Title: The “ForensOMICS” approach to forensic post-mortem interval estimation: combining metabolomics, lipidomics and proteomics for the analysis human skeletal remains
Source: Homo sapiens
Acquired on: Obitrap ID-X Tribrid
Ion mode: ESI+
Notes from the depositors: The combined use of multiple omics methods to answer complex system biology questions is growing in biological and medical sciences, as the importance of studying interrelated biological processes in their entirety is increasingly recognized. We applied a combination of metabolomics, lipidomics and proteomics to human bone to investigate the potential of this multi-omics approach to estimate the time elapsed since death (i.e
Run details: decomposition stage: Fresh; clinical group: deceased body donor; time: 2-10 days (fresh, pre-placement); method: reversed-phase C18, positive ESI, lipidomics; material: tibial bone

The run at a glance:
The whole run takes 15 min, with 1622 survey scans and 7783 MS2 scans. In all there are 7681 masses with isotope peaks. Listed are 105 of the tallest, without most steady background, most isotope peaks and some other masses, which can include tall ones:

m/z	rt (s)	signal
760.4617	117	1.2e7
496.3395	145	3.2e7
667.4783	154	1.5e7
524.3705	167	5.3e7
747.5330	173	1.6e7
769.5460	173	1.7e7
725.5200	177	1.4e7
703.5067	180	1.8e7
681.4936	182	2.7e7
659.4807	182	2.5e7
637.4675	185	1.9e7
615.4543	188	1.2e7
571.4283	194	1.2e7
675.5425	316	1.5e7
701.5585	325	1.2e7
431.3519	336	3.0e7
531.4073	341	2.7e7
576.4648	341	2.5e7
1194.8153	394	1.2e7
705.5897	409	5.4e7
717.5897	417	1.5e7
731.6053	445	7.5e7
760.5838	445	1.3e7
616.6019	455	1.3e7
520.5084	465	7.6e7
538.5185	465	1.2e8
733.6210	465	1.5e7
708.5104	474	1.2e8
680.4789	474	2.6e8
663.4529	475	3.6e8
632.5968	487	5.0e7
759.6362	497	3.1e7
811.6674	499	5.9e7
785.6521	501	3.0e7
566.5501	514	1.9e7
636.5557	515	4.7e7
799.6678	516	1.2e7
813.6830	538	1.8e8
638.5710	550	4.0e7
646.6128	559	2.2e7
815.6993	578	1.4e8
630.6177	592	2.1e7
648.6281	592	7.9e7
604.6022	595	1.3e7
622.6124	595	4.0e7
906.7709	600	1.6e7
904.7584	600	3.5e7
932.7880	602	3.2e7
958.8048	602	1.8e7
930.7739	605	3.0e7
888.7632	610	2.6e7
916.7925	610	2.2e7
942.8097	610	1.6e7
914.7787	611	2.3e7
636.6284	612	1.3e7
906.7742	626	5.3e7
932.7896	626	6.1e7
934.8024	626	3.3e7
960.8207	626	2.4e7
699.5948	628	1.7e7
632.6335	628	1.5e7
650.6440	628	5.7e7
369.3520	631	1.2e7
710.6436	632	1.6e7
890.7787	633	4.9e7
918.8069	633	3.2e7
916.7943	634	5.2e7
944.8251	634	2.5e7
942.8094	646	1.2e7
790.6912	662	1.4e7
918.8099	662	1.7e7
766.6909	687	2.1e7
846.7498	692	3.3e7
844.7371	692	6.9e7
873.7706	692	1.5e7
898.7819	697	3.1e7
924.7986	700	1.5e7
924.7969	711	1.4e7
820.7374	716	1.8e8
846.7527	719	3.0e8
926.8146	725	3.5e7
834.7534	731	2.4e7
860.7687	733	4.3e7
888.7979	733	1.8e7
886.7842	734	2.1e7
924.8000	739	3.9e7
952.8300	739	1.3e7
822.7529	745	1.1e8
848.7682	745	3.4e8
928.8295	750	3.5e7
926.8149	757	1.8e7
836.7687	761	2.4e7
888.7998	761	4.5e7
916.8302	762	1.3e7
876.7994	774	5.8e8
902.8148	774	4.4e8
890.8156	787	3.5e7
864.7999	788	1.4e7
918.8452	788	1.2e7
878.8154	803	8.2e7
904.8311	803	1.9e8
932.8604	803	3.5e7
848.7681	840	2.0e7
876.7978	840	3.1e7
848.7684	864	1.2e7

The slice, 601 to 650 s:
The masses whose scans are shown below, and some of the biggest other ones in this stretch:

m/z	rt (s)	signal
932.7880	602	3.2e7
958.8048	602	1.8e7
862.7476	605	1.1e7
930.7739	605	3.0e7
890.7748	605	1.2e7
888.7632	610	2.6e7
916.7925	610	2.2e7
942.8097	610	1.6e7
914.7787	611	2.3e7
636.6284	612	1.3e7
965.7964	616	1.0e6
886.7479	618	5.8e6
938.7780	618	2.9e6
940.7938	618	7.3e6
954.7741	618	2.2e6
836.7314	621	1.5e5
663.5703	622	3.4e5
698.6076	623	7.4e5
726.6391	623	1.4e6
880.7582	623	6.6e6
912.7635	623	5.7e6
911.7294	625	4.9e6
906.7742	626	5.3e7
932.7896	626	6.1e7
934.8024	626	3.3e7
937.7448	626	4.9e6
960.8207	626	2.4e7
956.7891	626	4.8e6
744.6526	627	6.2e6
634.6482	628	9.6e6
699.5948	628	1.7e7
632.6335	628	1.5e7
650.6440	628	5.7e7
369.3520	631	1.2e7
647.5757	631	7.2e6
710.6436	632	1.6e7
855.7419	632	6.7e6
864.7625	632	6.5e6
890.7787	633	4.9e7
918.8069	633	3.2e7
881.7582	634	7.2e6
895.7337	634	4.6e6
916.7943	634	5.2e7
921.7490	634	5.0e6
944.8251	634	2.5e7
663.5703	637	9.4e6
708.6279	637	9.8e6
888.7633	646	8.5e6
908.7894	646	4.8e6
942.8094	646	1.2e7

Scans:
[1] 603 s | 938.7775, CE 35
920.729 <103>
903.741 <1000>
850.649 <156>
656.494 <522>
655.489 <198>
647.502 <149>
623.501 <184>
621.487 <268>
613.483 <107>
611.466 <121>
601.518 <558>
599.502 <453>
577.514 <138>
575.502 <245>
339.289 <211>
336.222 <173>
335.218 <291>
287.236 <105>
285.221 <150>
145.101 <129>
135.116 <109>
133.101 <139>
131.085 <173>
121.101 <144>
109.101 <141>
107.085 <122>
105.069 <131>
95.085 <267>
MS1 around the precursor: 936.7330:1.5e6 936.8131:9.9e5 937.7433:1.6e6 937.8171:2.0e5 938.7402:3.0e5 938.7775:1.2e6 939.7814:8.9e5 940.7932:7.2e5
Tentative composition C59H104NO7+.
Assigned peaks:
- 95.085 = C7H11+
- 105.069 = C8H9+
- 107.085 = C8H11+
- 109.101 = C8H13+
- 121.101 = C9H13+
- 131.085 = C10H11+
- 135.116 = C10H15+
- 145.101 = C11H13+
- 285.221 = C20H29O+
- 287.236 = C20H31O+
- 339.289 = C21H39O3+
- 575.502 = C37H67O4+
- 599.502 = C39H67O4+
- 601.518 = C39H69O4+
- 611.466 = C39H63O5+
- 613.483 = C39H65O5+
- 621.487 = C41H65O4+
- 623.501 = C41H67O4+
- 655.489 = C41H67O6+
- 903.741 = C59H99O6+

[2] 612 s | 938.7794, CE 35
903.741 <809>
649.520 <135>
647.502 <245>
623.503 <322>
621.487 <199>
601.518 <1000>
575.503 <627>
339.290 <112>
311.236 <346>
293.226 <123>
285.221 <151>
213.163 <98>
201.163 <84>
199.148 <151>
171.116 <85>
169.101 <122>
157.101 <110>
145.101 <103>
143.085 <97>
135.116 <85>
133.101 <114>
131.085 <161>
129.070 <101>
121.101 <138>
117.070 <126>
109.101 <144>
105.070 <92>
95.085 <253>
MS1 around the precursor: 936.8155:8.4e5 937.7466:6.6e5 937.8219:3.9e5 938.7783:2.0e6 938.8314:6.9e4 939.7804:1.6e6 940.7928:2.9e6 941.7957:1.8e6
Tentative composition C57H105NNaO7+. This ion alone may not settle the call.
Assigned peaks:
- 95.085 = C7H11+
- 105.070 = C8H9+
- 109.101 = C8H13+
- 117.070 = C9H9+
- 121.101 = C9H13+
- 129.070 = C10H9+
- 131.085 = C10H11+
- 135.116 = C10H15+
- 143.085 = C11H11+
- 145.101 = C11H13+
- 157.101 = C12H13+
- 169.101 = C13H13+
- 171.116 = C13H15+
- 199.148 = C15H19+
- 201.163 = C15H21+
- 213.163 = C16H21+
- 285.221 = C20H29O+
- 293.226 = C22H29+
- 311.236 = C22H31O+
- 575.503 = C37H67O4+
- 601.518 = C39H69O4+

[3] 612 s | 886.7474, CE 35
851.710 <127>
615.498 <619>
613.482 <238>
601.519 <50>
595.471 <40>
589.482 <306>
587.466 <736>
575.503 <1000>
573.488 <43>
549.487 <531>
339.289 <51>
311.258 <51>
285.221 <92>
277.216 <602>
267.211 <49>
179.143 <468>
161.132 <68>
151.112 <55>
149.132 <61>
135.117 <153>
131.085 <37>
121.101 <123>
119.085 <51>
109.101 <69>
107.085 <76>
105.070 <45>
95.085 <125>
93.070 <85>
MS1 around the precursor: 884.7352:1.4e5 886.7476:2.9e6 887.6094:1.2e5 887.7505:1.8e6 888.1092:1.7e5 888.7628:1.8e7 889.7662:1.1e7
Tentative composition C55H100NO7+.
Assigned peaks:
- 93.070 = C7H9+
- 95.085 = C7H11+
- 105.070 = C8H9+
- 107.085 = C8H11+
- 109.101 = C8H13+
- 119.085 = C9H11+
- 121.101 = C9H13+
- 135.117 = C10H15+
- 149.132 = C11H17+
- 151.112 = C10H15O+
- 161.132 = C12H17+
- 179.143 = C12H19O+
- 267.211 = C20H27+
- 277.216 = C18H29O2+
- 285.221 = C20H29O+
- 311.258 = C19H35O3+
- 339.289 = C21H39O3+
- 549.487 = C35H65O4+
- 575.503 = C37H67O4+
- 587.466 = C37H63O5+
- 589.482 = C37H65O5+
- 601.519 = C39H69O4+
- 613.482 = C39H65O5+
- 615.498 = C39H67O5+
- 851.710 = C55H95O6+

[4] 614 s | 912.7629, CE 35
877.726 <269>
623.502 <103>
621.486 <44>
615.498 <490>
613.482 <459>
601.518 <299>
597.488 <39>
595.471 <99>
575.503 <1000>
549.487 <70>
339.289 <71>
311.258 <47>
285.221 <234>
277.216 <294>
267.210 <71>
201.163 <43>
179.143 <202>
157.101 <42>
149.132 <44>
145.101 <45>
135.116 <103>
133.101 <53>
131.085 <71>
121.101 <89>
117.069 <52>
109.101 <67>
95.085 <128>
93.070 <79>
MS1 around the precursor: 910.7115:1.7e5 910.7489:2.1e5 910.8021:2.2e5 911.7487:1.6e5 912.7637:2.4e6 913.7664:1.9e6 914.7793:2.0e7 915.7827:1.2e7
Tentative composition C57H102NO7+.
Assigned peaks:
- 93.070 = C7H9+
- 95.085 = C7H11+
- 109.101 = C8H13+
- 117.069 = C9H9+
- 121.101 = C9H13+
- 131.085 = C10H11+
- 135.116 = C10H15+
- 145.101 = C11H13+
- 149.132 = C11H17+
- 157.101 = C12H13+
- 179.143 = C12H19O+
- 201.163 = C15H21+
- 267.210 = C20H27+
- 277.216 = C18H29O2+
- 285.221 = C20H29O+
- 311.258 = C19H35O3+
- 339.289 = C21H39O3+
- 549.487 = C35H65O4+
- 575.503 = C37H67O4+
- 595.471 = C39H63O4+
- 601.518 = C39H69O4+
- 613.482 = C39H65O5+
- 615.498 = C39H67O5+
- 623.502 = C41H67O4+
- 877.726 = C57H97O6+

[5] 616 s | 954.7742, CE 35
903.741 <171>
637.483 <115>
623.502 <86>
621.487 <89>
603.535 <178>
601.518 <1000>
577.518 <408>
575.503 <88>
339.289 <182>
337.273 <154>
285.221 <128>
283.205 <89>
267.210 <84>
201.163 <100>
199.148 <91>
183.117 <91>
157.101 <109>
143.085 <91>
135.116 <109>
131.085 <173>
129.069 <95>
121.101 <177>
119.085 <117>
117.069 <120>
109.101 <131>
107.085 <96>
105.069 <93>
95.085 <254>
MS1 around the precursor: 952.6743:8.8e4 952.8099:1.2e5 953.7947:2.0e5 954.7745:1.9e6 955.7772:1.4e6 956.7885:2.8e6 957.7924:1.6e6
Composition C57H105NNaO8+; not identified further. This ion alone may not settle the call.
Assigned peaks:
- 95.085 = C7H11+
- 105.069 = C8H9+
- 107.085 = C8H11+
- 109.101 = C8H13+
- 117.069 = C9H9+
- 119.085 = C9H11+
- 121.101 = C9H13+
- 129.069 = C10H9+
- 131.085 = C10H11+
- 135.116 = C10H15+
- 143.085 = C11H11+
- 157.101 = C12H13+
- 183.117 = C14H15+
- 199.148 = C15H19+
- 201.163 = C15H21+
- 267.210 = C20H27+
- 283.205 = C20H27O+
- 285.221 = C20H29O+
- 337.273 = C21H37O3+
- 339.289 = C21H39O3+
- 575.503 = C37H67O4+
- 577.518 = C37H69O4+
- 601.518 = C39H69O4+
- 603.535 = C39H71O4+

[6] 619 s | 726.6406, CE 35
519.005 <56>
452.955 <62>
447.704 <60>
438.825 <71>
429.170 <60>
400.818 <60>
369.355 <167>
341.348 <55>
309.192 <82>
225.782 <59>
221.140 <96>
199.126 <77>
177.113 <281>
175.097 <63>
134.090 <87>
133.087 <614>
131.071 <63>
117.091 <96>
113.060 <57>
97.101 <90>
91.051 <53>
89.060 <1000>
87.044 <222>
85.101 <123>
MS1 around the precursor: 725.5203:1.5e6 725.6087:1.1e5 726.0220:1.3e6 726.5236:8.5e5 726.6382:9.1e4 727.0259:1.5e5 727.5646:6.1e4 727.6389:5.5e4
Small ions: 117.091 C6H13O2+, 97.101 C7H13+, 89.060 C4H9O2+, 87.044 C4H7O2+, 85.101 C6H13+. Often a marker: 89.060 (polyethylene glycol unit); isomers are possible. Formula: undetermined. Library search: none. The spectrum may be mixed.

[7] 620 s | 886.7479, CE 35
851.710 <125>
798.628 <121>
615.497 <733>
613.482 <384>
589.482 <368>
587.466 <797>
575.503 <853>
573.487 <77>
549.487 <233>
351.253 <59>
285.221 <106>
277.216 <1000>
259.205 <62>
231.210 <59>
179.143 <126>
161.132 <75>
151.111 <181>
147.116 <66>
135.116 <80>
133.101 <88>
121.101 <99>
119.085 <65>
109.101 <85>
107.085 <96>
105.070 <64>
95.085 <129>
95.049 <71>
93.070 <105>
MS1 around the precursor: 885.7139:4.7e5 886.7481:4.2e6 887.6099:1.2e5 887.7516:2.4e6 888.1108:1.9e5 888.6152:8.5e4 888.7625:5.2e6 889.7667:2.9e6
Tentative composition C55H100NO7+.
Assigned peaks:
- 93.070 = C7H9+
- 95.049 = C6H7O+
- 95.085 = C7H11+
- 105.070 = C8H9+
- 107.085 = C8H11+
- 109.101 = C8H13+
- 119.085 = C9H11+
- 121.101 = C9H13+
- 135.116 = C10H15+
- 147.116 = C11H15+
- 151.111 = C10H15O+
- 161.132 = C12H17+
- 179.143 = C12H19O+
- 231.210 = C17H27+
- 259.205 = C18H27O+
- 277.216 = C18H29O2+
- 285.221 = C20H29O+
- 351.253 = C21H35O4+
- 549.487 = C35H65O4+
- 573.487 = C37H65O4+
- 575.503 = C37H67O4+
- 587.466 = C37H63O5+
- 589.482 = C37H65O5+
- 613.482 = C39H65O5+
- 615.497 = C39H67O5+
- 851.710 = C55H95O6+

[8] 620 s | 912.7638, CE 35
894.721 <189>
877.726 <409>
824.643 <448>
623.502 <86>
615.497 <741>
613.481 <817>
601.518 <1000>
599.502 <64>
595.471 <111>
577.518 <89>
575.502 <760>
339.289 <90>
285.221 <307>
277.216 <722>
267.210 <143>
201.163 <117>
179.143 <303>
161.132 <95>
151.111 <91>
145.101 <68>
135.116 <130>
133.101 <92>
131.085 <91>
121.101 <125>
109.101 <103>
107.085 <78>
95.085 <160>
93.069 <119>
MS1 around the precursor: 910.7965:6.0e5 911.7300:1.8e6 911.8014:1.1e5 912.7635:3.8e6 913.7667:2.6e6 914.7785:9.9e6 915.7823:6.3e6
Composition C57H102NO7+; not identified further. Class: Glycerolipids.
Assigned peaks:
- 93.069 = C7H9+
- 95.085 = C7H11+
- 107.085 = C8H11+
- 109.101 = C8H13+
- 121.101 = C9H13+
- 131.085 = C10H11+
- 135.116 = C10H15+
- 145.101 = C11H13+
- 151.111 = C10H15O+
- 161.132 = C12H17+
- 179.143 = C12H19O+
- 201.163 = C15H21+
- 267.210 = C20H27+
- 277.216 = C18H29O2+
- 285.221 = C20H29O+
- 339.289 = C21H39O3+
- 575.502 = C37H67O4+
- 577.518 = C37H69O4+
- 595.471 = C39H63O4+
- 599.502 = C39H67O4+
- 601.518 = C39H69O4+
- 613.481 = C39H65O5+
- 615.497 = C39H67O5+
- 623.502 = C41H67O4+
- 877.726 = C57H97O6+

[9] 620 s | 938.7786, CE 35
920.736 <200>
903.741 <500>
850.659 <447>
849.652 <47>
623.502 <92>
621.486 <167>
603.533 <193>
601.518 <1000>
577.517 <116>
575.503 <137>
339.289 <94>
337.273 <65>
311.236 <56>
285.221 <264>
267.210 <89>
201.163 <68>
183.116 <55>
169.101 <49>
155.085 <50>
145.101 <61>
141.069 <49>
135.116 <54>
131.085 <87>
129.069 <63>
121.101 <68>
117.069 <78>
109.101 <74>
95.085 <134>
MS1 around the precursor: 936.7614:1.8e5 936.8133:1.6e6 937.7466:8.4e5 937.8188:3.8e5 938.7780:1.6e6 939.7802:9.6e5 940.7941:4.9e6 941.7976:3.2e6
Tentative composition C57H105NNaO7+. This ion alone may not settle the call.
Assigned peaks:
- 95.085 = C7H11+
- 109.101 = C8H13+
- 117.069 = C9H9+
- 121.101 = C9H13+
- 129.069 = C10H9+
- 131.085 = C10H11+
- 135.116 = C10H15+
- 141.069 = C11H9+
- 145.101 = C11H13+
- 155.085 = C12H11+
- 169.101 = C13H13+
- 183.116 = C14H15+
- 201.163 = C15H21+
- 267.210 = C20H27+
- 285.221 = C20H29O+
- 311.236 = C22H31O+
- 337.273 = C21H37O3+
- 339.289 = C21H39O3+
- 575.503 = C37H67O4+
- 577.517 = C37H69O4+
- 601.518 = C39H69O4+

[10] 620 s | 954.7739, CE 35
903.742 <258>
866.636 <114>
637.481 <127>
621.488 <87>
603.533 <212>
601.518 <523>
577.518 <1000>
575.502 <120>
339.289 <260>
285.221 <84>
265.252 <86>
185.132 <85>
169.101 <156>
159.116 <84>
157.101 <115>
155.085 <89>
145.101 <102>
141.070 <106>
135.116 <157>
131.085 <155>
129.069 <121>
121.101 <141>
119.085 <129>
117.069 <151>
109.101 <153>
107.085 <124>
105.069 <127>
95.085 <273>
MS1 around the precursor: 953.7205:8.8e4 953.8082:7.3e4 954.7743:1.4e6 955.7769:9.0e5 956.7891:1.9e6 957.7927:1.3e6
Tentative composition C57H105NNaO8+. This ion alone may not settle the call.
Assigned peaks:
- 95.085 = C7H11+
- 105.069 = C8H9+
- 107.085 = C8H11+
- 109.101 = C8H13+
- 117.069 = C9H9+
- 119.085 = C9H11+
- 121.101 = C9H13+
- 129.069 = C10H9+
- 131.085 = C10H11+
- 135.116 = C10H15+
- 141.070 = C11H9+
- 145.101 = C11H13+
- 155.085 = C12H11+
- 157.101 = C12H13+
- 159.116 = C12H15+
- 169.101 = C13H13+
- 185.132 = C14H17+
- 265.252 = C18H33O+
- 285.221 = C20H29O+
- 339.289 = C21H39O3+
- 575.502 = C37H67O4+
- 577.518 = C37H69O4+
- 601.518 = C39H69O4+
- 603.533 = C39H71O4+
- 637.481 = C39H66NaO5+

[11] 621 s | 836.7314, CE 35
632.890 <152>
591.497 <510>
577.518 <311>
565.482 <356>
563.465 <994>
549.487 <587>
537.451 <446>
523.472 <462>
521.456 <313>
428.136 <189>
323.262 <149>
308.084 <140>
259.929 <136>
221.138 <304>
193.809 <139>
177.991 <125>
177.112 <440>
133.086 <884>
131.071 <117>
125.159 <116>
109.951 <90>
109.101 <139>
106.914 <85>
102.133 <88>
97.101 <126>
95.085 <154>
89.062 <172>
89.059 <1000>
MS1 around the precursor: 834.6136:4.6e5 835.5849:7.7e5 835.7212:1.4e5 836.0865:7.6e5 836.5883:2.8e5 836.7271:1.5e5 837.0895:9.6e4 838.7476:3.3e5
Tentative composition C51H98NO7+. The spectrum may be mixed.
Assigned peaks:
- 95.085 = C7H11+
- 97.101 = C7H13+
- 109.101 = C8H13+
- 131.071 = C6H11O3+
- 521.456 = C33H61O4+
- 523.472 = C33H63O4+
- 537.451 = C33H61O5+
- 549.487 = C35H65O4+
- 563.465 = C35H63O5+
- 565.482 = C35H65O5+
- 577.518 = C37H69O4+
- 591.497 = C37H67O5+

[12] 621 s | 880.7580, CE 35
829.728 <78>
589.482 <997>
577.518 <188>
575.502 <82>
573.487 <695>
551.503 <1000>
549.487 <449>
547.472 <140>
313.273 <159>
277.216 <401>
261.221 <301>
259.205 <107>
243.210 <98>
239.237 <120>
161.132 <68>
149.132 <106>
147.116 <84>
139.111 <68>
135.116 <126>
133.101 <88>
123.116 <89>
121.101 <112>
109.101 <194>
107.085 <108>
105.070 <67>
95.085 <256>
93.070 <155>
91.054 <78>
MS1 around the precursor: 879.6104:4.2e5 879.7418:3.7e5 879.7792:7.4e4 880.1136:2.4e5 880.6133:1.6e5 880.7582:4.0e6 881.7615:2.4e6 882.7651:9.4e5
Tentative composition C53H102NO8+.
Assigned peaks:
- 91.054 = C7H7+
- 93.070 = C7H9+
- 95.085 = C7H11+
- 105.070 = C8H9+
- 107.085 = C8H11+
- 109.101 = C8H13+
- 121.101 = C9H13+
- 123.116 = C9H15+
- 135.116 = C10H15+
- 139.111 = C9H15O+
- 147.116 = C11H15+
- 149.132 = C11H17+
- 161.132 = C12H17+
- 239.237 = C16H31O+
- 243.210 = C18H27+
- 259.205 = C18H27O+
- 261.221 = C18H29O+
- 277.216 = C18H29O2+
- 313.273 = C19H37O3+
- 547.472 = C35H63O4+
- 549.487 = C35H65O4+
- 551.503 = C35H67O4+
- 575.502 = C37H67O4+
- 577.518 = C37H69O4+

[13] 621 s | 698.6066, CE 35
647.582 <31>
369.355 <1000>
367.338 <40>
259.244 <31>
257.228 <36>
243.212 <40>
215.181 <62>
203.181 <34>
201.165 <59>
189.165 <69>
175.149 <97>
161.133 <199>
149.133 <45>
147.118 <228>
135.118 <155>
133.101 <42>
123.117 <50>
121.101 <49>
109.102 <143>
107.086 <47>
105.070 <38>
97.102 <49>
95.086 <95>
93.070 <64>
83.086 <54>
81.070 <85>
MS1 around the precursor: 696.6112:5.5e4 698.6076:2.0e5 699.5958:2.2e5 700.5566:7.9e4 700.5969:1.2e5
Small ions: 93.070 C7H9+, 83.086 C6H11+, 81.070 C6H9+. Formula: undetermined. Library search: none.

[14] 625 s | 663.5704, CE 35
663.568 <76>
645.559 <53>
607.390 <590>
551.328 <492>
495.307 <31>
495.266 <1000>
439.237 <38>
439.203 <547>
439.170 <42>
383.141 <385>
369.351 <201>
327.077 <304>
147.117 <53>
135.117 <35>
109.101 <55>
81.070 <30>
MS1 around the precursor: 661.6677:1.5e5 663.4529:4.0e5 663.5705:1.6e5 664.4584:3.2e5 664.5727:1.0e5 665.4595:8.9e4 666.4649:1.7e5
Composition C45H75O3+; not identified further. A better scan would help confirm this. Much of the strong signal is not assigned to this ion. The spectrum may be mixed.

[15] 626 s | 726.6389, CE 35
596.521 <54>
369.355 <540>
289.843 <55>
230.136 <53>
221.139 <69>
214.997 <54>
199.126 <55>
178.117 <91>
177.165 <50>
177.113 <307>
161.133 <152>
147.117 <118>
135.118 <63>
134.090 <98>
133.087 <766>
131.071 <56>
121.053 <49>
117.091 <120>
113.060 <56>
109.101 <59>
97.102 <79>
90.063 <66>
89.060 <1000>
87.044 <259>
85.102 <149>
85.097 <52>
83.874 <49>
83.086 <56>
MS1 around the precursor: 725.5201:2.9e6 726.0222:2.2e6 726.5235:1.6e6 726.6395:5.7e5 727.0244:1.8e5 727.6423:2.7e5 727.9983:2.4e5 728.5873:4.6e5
Small ions: 117.091 C6H13O2+, 109.101 C8H13+, 89.060 C4H9O2+, 87.044 C4H7O2+, 83.086 C6H11+. Often a marker: 89.060 (polyethylene glycol unit); isomers are possible. Formula: undetermined. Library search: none. The spectrum may be mixed.

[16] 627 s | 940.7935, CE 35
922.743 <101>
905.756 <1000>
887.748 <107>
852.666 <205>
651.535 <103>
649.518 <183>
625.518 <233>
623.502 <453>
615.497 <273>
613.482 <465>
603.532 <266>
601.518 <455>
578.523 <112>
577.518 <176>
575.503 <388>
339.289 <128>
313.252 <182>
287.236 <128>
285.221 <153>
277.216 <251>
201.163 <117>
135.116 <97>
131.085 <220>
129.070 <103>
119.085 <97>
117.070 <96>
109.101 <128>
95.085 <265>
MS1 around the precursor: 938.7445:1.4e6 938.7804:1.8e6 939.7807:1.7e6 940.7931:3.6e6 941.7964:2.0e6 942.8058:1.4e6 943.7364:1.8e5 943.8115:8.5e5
Ion C59H106NO7+, likely [M+NH4]+ of C59H102O7; structure open. A better scan would help confirm this.
Assigned peaks:
- 95.085 = C7H11+
- 109.101 = C8H13+
- 117.070 = C9H9+
- 119.085 = C9H11+
- 129.070 = C10H9+
- 131.085 = C10H11+
- 135.116 = C10H15+
- 201.163 = C15H21+
- 277.216 = C18H29O2+
- 285.221 = C20H29O+
- 287.236 = C20H31O+
- 313.252 = C22H33O+
- 339.289 = C21H39O3+
- 575.503 = C37H67O4+
- 577.518 = C37H69O4+
- 601.518 = C39H69O4+
- 603.532 = C39H71O4+
- 613.482 = C39H65O5+
- 615.497 = C39H67O5+
- 623.502 = C41H67O4+
- 625.518 = C41H69O4+
- 651.535 = C43H71O4+
- 887.748 = C59H99O5+
- 905.756 = C59H101O6+

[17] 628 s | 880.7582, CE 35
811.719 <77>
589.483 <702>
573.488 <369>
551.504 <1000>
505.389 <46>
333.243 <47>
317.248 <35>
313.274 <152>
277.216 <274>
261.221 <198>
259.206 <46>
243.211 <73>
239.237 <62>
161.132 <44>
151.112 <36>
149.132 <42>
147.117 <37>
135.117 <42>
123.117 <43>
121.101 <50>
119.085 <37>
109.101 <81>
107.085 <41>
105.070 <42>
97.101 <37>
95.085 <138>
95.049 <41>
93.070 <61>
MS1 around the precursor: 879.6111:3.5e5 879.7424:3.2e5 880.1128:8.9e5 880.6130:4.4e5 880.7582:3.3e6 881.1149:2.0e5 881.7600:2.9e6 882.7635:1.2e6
Tentative composition C53H102NO8+.

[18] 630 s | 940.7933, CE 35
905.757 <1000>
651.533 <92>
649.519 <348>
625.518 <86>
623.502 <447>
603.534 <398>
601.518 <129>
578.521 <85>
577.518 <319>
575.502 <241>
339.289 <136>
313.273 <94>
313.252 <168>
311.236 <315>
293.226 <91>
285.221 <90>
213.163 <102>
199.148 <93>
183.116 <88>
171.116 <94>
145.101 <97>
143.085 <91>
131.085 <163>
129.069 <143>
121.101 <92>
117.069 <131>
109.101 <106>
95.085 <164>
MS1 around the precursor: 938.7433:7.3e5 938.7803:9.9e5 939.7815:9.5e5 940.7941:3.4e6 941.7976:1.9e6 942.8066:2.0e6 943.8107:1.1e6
Ion C59H106NO7+, likely [M+NH4]+ of C59H102O7; structure open. A better scan would help confirm this.
Assigned peaks:
- 95.085 = C7H11+
- 109.101 = C8H13+
- 117.069 = C9H9+
- 121.101 = C9H13+
- 129.069 = C10H9+
- 131.085 = C10H11+
- 143.085 = C11H11+
- 145.101 = C11H13+
- 171.116 = C13H15+
- 183.116 = C14H15+
- 199.148 = C15H19+
- 213.163 = C16H21+
- 285.221 = C20H29O+
- 293.226 = C22H29+
- 311.236 = C22H31O+
- 313.252 = C22H33O+
- 313.273 = C19H37O3+
- 339.289 = C21H39O3+
- 575.502 = C37H67O4+
- 577.518 = C37H69O4+
- 601.518 = C39H69O4+
- 603.534 = C39H71O4+
- 623.502 = C41H67O4+
- 625.518 = C41H69O4+
- 651.533 = C43H71O4+
- 905.757 = C59H101O6+

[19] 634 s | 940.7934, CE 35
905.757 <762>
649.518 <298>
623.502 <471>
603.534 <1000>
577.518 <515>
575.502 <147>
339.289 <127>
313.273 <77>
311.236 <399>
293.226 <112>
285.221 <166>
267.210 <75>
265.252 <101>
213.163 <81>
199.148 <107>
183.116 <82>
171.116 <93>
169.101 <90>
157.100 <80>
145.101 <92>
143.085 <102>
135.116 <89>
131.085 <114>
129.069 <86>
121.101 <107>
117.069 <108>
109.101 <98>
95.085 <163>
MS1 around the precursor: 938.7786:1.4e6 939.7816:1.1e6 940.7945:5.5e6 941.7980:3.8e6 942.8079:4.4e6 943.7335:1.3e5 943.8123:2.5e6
Tentative composition C59H106NO7+.
Assigned peaks:
- 95.085 = C7H11+
- 109.101 = C8H13+
- 117.069 = C9H9+
- 121.101 = C9H13+
- 129.069 = C10H9+
- 131.085 = C10H11+
- 135.116 = C10H15+
- 143.085 = C11H11+
- 145.101 = C11H13+
- 157.100 = C12H13+
- 169.101 = C13H13+
- 171.116 = C13H15+
- 183.116 = C14H15+
- 199.148 = C15H19+
- 213.163 = C16H21+
- 265.252 = C18H33O+
- 267.210 = C20H27+
- 285.221 = C20H29O+
- 293.226 = C22H29+
- 311.236 = C22H31O+
- 313.273 = C19H37O3+
- 339.289 = C21H39O3+
- 575.502 = C37H67O4+
- 577.518 = C37H69O4+
- 603.534 = C39H71O4+
- 623.502 = C41H67O4+
- 905.757 = C59H101O6+

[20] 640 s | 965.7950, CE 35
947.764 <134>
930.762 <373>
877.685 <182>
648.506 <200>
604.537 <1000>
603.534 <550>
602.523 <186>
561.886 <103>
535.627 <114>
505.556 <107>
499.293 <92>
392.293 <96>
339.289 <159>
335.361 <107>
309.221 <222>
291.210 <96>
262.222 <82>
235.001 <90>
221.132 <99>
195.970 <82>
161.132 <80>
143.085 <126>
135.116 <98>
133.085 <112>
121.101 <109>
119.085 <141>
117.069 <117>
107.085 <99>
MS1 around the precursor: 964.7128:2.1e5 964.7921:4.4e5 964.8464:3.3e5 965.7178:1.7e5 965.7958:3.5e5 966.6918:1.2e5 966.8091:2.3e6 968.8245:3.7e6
Small ions: 161.132 C12H17+, 143.085 C11H11+, 135.116 C10H15+, 121.101 C9H13+, 119.085 C9H11+, 117.069 C9H9+, 107.085 C8H11+. Formula: undetermined. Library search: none.

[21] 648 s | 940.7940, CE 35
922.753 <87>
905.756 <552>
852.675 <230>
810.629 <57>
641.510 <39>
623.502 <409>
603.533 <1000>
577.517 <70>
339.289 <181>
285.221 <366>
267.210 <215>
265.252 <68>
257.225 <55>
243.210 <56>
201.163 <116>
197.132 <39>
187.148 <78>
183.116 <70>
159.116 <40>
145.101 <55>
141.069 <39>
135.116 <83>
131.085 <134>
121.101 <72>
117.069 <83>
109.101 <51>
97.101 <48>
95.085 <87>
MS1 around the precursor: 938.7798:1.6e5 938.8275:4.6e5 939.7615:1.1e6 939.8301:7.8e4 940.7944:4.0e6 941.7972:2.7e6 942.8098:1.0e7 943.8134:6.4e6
Tentative composition C57H107NNaO7+. This ion alone may not settle the call.
Assigned peaks:
- 95.085 = C7H11+
- 97.101 = C7H13+
- 109.101 = C8H13+
- 117.069 = C9H9+
- 121.101 = C9H13+
- 131.085 = C10H11+
- 135.116 = C10H15+
- 145.101 = C11H13+
- 159.116 = C12H15+
- 183.116 = C14H15+
- 187.148 = C14H19+
- 201.163 = C15H21+
- 243.210 = C18H27+
- 257.225 = C19H29+
- 265.252 = C18H33O+
- 267.210 = C20H27+
- 285.221 = C20H29O+
- 339.289 = C21H39O3+
- 577.517 = C37H69O4+
- 603.533 = C39H71O4+

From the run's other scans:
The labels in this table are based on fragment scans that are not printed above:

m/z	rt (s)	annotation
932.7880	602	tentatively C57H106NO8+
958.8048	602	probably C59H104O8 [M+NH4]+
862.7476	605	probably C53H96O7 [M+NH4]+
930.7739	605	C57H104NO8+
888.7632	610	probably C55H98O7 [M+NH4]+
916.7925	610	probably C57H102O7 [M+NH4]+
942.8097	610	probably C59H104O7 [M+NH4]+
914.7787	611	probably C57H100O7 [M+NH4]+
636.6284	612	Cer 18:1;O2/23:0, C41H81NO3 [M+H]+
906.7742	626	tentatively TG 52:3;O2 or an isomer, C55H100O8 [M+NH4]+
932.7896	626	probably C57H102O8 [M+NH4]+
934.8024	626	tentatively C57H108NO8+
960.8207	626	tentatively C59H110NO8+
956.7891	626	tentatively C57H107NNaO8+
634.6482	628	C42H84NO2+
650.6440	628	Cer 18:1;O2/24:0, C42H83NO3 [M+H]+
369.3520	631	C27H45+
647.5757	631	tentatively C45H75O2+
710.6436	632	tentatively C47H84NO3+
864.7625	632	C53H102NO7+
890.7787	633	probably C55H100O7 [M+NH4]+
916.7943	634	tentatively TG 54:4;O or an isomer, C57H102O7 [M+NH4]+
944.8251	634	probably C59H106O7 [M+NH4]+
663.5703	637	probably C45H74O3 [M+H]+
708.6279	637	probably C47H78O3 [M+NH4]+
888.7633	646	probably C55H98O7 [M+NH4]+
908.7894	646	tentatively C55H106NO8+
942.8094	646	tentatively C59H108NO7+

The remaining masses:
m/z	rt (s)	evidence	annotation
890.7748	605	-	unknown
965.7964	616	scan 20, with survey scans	probably an isotope peak of 964.7937
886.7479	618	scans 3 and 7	tentatively C55H100NO7+
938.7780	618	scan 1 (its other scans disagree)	tentatively C59H104NO7+
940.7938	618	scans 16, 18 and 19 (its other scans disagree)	probably C59H102O7 [M+NH4]+
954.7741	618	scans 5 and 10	probably C57H105NNaO8+
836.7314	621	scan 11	tentatively C51H98NO7+ (the spectrum may be mixed)
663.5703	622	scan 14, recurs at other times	probably C45H75O3+ (the spectrum may be mixed) (perhaps background, or a peak's tail)
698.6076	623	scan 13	unknown
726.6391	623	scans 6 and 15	unknown
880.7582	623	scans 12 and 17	tentatively C53H102NO8+
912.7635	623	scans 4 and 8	tentatively C57H102NO7+
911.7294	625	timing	probably [M+Na]+ of the molecule that gives 906.7742 (tentatively TG 52:3;O2 or an isomer)
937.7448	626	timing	probably [M+Na]+ of the molecule that gives 932.7896 (C57H102O8)
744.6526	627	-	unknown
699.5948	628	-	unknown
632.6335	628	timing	probably [M+H-H2O]+ of the molecule that gives 650.6440 (Cer 18:1;O2/24:0)
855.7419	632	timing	probably [M+H-H2O]+ of the molecule that gives 890.7787 (C55H100O7)
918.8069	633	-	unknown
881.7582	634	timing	probably [M+H-H2O]+ of the molecule that gives 916.7943 (tentatively TG 54:4;O or an isomer)
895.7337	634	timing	probably [M+Na]+ of the molecule that gives 890.7787 (C55H100O7)
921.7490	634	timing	probably [M+Na]+ of the molecule that gives 916.7943 (tentatively TG 54:4;O or an isomer)

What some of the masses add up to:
- At 626 s, 2 masses probably come from one molecule, tentatively TG 52:3;O2 or an isomer (C55H100O8): 906.7742 [M+NH4]+ and 911.7294 [M+Na]+.
- At 626 s, 2 masses probably come from one molecule, C57H102O8: 932.7896 [M+NH4]+ and 937.7448 [M+Na]+.
- At 628 s, 2 masses probably come from one molecule, Cer 18:1;O2/24:0 (C42H83NO3): 650.6440 [M+H]+ and 632.6335 [M+H-H2O]+.
- At 633 s, 3 masses probably come from one molecule, C55H100O7: 890.7787 [M+NH4]+, 895.7337 [M+Na]+ and 855.7419 [M+H-H2O]+.
- At 634 s, 3 masses probably come from one molecule, tentatively TG 54:4;O or an isomer (C57H102O7): 916.7943 [M+NH4]+, 921.7490 [M+Na]+ and 881.7582 [M+H-H2O]+.